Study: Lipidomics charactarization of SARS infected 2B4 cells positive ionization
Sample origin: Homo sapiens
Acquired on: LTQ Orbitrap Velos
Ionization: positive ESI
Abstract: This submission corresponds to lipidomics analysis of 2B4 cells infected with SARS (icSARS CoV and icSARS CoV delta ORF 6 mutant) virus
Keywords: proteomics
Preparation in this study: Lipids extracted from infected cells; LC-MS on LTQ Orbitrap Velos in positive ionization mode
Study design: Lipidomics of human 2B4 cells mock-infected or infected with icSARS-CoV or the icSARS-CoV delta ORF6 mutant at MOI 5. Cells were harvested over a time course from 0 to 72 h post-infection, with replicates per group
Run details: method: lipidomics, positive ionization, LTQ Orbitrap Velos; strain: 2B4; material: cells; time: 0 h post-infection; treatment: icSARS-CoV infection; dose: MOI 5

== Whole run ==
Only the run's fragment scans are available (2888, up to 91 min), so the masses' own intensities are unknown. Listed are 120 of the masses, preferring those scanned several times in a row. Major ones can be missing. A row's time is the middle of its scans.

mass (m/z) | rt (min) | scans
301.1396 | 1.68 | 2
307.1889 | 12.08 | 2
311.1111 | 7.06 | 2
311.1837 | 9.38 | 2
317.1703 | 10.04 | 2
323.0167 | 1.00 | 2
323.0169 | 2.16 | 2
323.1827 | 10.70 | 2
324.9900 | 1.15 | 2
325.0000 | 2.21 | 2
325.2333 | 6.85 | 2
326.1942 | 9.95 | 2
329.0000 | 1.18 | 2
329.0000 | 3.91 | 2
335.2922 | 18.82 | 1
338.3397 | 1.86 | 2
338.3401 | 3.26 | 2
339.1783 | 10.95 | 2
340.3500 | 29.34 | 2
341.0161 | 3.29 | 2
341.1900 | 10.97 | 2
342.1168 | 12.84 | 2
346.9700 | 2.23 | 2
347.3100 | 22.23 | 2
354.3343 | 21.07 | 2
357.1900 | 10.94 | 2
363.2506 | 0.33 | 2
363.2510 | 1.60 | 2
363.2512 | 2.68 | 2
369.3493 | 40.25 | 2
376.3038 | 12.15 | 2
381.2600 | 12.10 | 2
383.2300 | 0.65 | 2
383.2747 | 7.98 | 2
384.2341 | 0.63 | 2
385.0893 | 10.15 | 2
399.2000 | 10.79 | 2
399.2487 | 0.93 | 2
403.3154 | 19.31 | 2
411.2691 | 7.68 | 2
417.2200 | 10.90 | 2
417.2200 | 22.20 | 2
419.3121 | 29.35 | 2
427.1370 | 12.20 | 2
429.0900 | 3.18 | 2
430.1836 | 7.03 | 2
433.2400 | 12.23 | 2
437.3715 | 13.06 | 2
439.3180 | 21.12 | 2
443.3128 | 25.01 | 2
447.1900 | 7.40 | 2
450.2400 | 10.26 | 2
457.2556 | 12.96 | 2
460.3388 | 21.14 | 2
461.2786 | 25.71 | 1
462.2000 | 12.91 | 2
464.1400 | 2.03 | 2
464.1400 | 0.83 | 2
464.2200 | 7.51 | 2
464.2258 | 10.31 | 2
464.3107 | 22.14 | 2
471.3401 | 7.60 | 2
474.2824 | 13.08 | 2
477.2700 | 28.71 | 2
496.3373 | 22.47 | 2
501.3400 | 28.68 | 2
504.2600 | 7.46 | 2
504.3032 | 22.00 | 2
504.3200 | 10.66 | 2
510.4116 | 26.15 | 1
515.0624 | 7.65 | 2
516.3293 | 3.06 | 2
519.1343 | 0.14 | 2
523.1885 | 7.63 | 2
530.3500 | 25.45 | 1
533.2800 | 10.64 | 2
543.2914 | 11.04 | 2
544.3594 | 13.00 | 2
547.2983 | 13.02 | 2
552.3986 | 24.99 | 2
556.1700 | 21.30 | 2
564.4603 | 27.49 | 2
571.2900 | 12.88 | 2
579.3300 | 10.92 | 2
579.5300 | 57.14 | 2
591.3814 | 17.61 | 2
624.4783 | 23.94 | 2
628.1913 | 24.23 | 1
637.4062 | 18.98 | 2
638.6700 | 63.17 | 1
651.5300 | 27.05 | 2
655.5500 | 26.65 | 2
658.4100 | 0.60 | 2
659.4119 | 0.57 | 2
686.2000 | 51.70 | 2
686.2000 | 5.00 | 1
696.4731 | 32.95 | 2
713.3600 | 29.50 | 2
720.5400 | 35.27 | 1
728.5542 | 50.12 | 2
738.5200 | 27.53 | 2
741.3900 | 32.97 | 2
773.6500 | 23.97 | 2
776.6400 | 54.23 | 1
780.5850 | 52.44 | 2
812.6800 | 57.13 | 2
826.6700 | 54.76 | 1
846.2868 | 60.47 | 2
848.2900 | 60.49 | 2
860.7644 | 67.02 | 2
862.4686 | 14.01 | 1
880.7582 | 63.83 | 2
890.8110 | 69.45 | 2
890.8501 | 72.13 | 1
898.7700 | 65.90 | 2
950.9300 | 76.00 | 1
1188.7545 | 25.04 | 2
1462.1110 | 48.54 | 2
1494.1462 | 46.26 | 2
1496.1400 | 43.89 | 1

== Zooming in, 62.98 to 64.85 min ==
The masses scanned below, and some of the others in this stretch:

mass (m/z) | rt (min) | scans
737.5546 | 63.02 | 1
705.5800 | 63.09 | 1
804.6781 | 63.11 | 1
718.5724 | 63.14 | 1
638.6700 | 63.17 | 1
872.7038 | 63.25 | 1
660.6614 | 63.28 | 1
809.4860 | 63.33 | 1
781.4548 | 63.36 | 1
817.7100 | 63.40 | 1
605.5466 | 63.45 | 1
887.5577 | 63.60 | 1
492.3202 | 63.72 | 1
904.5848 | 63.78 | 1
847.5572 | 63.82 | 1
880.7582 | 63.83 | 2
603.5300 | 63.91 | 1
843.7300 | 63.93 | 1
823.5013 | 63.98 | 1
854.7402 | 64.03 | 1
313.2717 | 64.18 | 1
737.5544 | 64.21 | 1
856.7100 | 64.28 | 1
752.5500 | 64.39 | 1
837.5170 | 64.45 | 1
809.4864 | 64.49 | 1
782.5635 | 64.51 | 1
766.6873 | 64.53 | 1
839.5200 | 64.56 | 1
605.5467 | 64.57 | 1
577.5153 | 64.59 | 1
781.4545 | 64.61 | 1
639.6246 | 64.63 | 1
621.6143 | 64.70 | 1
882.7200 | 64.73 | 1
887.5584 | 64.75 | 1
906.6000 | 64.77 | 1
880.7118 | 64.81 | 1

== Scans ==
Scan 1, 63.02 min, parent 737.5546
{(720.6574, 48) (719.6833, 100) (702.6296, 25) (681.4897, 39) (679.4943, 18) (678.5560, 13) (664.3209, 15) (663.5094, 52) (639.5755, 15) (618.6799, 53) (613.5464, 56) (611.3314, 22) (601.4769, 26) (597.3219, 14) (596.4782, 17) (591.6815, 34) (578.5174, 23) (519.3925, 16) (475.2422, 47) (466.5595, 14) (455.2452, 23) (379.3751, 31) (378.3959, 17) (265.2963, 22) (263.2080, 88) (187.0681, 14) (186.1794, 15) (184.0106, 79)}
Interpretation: Tentative composition C42H78N2O6P+. A better scan would help confirm this.

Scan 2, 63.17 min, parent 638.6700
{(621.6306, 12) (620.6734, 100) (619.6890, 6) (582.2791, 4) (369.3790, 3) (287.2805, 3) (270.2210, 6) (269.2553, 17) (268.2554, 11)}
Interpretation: Likely inorganic or metal-containing ion. A better scan would help confirm this. (p = 0.75)

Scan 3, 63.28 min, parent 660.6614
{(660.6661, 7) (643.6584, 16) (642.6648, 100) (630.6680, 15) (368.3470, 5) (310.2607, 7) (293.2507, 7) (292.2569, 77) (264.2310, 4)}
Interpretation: Ion formula C44H86NO2+; adduct and structure open. A better scan would help confirm this. Some main peaks are unassigned, so the spectrum may be mixed.

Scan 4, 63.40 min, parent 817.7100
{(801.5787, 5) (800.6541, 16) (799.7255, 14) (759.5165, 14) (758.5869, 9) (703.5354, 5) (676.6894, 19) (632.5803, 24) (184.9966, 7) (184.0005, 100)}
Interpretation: Ion C47H98N2O6P+, likely [M+H]+ of C47H97N2O6P; structure open. (p = 0.85). Likely class: Organic phosphoric acids and derivatives. A better scan would help confirm this.
Annotated peaks:
- m/z 184.0005 C3H7NO6P+

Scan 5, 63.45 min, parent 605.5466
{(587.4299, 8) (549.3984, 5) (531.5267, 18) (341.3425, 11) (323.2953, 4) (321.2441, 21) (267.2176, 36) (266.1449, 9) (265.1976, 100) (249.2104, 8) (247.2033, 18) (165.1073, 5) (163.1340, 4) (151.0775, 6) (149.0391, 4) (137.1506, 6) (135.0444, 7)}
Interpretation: Tentative composition C39H73O4+.

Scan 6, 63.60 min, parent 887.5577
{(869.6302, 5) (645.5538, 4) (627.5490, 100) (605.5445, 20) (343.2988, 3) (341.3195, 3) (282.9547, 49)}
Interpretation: Ion C47H84O13P+, likely [M+H]+ of C47H83O13P; structure open. A better scan would help confirm this. (p = 0.74).
Annotated peaks:
- m/z 627.5490 C45H71O+

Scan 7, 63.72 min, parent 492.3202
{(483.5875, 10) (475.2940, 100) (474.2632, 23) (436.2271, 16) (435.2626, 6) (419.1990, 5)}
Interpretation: Tentative composition C28H47NO4P+. Another ion of the same compound would help confirm this. (p = 0.59).
Annotated peaks:
- m/z 435.2626 C25H40O4P+ (C3H7N lost)
- m/z 475.2940 C28H44O4P+ (NH3 lost)

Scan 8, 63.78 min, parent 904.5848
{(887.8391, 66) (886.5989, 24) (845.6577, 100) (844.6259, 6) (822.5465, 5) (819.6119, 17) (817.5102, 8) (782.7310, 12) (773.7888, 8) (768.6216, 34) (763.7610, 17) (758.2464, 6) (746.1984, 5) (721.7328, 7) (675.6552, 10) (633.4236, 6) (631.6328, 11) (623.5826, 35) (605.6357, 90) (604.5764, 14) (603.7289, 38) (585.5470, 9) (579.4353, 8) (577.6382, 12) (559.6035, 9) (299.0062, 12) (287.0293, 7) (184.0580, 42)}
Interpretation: Tentative composition C47H87NO13P+.

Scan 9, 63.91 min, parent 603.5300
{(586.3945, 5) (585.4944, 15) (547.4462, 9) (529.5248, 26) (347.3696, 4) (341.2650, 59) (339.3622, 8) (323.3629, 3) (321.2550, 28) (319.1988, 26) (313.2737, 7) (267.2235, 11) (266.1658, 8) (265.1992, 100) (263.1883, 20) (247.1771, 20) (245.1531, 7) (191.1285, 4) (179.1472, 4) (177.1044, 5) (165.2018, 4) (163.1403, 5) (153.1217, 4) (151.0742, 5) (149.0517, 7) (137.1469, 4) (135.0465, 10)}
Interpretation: Ion formula C39H71O4+; adduct and structure open. A better scan would help confirm this. Some main peaks are unassigned, so the spectrum may be mixed.

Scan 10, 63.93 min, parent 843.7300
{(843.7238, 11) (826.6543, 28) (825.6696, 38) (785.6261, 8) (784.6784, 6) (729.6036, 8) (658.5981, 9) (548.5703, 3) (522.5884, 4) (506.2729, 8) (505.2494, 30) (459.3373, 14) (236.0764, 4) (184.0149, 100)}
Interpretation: A weak lead: SM 44:1;O2, C49H99N2O6P, [M+H]+. A better scan would help confirm this. (p = 0.66).
Annotated peaks:
- m/z 184.0149 C7H7NO3P+
- m/z 843.7238 C49H100N2O6P+ precursor

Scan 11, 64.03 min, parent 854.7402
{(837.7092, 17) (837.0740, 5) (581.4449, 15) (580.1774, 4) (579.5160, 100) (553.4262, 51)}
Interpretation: Ion formula C51H100NO8+; adduct and structure open. A better scan would help confirm this.

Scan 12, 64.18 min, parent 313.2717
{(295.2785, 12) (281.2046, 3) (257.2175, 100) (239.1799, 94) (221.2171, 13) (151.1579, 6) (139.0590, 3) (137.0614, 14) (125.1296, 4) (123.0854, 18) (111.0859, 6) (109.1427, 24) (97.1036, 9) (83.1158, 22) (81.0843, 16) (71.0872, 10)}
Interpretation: Tentative composition C19H37O3+. A better scan would help confirm this. Some main peaks are unassigned, so the spectrum may be mixed.

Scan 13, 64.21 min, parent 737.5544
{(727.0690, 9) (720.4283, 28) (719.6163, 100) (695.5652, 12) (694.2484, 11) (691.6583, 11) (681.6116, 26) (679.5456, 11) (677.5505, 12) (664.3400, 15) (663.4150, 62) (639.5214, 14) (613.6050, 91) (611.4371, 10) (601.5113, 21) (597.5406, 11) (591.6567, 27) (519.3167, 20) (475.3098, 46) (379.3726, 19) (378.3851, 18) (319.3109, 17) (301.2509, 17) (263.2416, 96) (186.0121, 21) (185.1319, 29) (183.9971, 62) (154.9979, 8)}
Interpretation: Tentative composition C42H78N2O6P+. A better scan would help confirm this.

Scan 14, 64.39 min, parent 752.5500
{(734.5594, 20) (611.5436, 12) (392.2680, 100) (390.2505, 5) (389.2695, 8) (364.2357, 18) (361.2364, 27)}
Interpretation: Tentative composition C43H79NO7P+. (p = 0.65).
Annotated peaks:
- m/z 361.2364 C22H33O4+

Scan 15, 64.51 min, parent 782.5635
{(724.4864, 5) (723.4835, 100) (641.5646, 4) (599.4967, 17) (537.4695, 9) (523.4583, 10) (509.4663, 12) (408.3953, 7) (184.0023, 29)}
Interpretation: Tentative composition C42H82NNaO8P+. A better scan would help confirm this.

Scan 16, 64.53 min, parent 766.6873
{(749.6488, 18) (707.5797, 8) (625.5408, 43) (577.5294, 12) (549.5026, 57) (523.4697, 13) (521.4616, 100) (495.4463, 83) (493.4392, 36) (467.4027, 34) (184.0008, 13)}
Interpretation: Tentative composition C47H92NO6+.

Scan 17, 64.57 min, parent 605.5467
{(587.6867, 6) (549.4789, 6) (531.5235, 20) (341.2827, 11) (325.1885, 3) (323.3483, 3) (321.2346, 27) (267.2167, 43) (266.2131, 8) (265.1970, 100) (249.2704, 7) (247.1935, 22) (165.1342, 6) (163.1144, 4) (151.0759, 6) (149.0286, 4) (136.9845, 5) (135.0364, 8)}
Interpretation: Tentative composition C39H73O4+. A better scan would help confirm this.

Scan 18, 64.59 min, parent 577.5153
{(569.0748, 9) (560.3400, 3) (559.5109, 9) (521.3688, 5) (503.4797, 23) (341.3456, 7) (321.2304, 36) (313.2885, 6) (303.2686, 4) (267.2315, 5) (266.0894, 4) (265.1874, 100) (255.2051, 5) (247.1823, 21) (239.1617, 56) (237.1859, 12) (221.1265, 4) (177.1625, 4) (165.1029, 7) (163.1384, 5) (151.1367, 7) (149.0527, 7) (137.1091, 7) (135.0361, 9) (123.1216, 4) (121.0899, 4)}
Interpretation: Tentative composition C37H69O4+.

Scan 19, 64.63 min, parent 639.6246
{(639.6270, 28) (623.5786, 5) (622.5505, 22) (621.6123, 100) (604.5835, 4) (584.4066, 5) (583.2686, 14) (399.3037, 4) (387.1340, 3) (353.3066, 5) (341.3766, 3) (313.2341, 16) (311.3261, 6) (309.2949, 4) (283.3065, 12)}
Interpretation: Tentative composition C41H83O4+.

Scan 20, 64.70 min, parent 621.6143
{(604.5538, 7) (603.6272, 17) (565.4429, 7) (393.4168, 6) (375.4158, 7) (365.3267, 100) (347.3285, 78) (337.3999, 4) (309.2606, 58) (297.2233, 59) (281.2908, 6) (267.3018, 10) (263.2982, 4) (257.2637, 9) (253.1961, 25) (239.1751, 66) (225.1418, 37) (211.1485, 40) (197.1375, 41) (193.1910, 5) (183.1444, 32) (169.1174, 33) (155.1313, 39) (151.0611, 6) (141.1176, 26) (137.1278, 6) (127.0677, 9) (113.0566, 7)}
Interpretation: Tentative composition C41H81O3+. A better scan would help confirm this. Some main peaks are unassigned, so the spectrum may be mixed.

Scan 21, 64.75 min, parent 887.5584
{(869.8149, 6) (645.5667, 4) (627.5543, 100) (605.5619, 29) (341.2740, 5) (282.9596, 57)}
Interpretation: Ion C45H85NaO13P+, likely [M+Na]+ of C45H85O13P; structure open. A better scan would help confirm this. (p = 0.85).
Annotated peaks:
- m/z 627.5543 C38H75O6+

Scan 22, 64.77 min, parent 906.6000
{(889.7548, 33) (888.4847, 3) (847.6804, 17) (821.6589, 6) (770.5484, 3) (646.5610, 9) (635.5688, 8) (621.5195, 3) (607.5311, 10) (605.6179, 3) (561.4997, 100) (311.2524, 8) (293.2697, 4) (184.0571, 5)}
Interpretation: Tentative composition C47H89NO13P+. (p = 0.60).
Annotated peaks:
- m/z 635.5688 C37H80O5P+

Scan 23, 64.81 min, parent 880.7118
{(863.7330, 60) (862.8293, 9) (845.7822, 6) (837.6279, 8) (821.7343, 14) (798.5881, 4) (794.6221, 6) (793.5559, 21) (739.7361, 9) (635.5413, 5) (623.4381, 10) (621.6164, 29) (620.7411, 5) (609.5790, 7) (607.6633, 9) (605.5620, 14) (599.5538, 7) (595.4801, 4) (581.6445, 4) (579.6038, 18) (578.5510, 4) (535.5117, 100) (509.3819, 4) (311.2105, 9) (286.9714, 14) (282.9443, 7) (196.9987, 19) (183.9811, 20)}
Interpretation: Tentative composition C52H99NO7P+. A better scan would help confirm this.

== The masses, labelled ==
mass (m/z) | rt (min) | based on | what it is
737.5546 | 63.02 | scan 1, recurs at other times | tentatively C42H78N2O6P+ (perhaps background, or a peak's tail)
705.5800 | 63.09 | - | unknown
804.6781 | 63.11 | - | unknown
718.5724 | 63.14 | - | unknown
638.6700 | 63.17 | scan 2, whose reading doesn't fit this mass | unknown
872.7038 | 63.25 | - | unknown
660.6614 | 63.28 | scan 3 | probably C44H86NO2+ (the spectrum may be mixed)
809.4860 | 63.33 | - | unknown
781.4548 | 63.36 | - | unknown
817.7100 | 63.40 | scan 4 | probably C47H97N2O6P [M+H]+
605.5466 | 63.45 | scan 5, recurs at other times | tentatively C39H73O4+ (perhaps background, or a peak's tail)
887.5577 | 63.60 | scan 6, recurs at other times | probably C47H83O13P [M+H]+ (perhaps background, or a peak's tail)
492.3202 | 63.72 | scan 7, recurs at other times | tentatively C28H47NO4P+ (perhaps background, or a peak's tail)
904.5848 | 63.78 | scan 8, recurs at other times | tentatively C47H87NO13P+ (perhaps background, or a peak's tail)
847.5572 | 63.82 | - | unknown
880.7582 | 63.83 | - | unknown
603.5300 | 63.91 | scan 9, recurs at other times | probably C39H71O4+ (the spectrum may be mixed) (perhaps background, or a peak's tail)
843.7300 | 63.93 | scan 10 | tentatively SM 44:1;O2, C49H99N2O6P [M+H]+
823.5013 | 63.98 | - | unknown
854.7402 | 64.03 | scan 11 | probably C51H100NO8+
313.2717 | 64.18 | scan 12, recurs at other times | tentatively C19H37O3+ (the spectrum may be mixed) (perhaps background, or a peak's tail)
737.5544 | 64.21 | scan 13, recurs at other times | tentatively C42H78N2O6P+ (perhaps background, or a peak's tail)
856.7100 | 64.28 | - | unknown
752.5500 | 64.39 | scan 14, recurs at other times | tentatively C43H79NO7P+ (perhaps background, or a peak's tail)
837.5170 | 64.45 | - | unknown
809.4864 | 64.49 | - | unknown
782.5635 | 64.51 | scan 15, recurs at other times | tentatively C42H82NNaO8P+ (perhaps background, or a peak's tail)
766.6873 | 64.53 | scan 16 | tentatively C47H92NO6+
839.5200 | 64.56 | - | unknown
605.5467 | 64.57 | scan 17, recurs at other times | tentatively C39H73O4+ (perhaps background, or a peak's tail)
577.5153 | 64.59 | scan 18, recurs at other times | tentatively C37H69O4+ (perhaps background, or a peak's tail)
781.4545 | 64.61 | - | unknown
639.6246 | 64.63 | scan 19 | tentatively C41H83O4+
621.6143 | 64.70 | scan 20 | tentatively C41H81O3+ (the spectrum may be mixed)
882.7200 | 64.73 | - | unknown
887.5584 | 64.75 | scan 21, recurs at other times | probably C45H85O13P [M+Na]+ (perhaps background, or a peak's tail)
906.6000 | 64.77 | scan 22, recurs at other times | tentatively C47H89NO13P+ (perhaps background, or a peak's tail)
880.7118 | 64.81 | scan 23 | tentatively C52H99NO7P+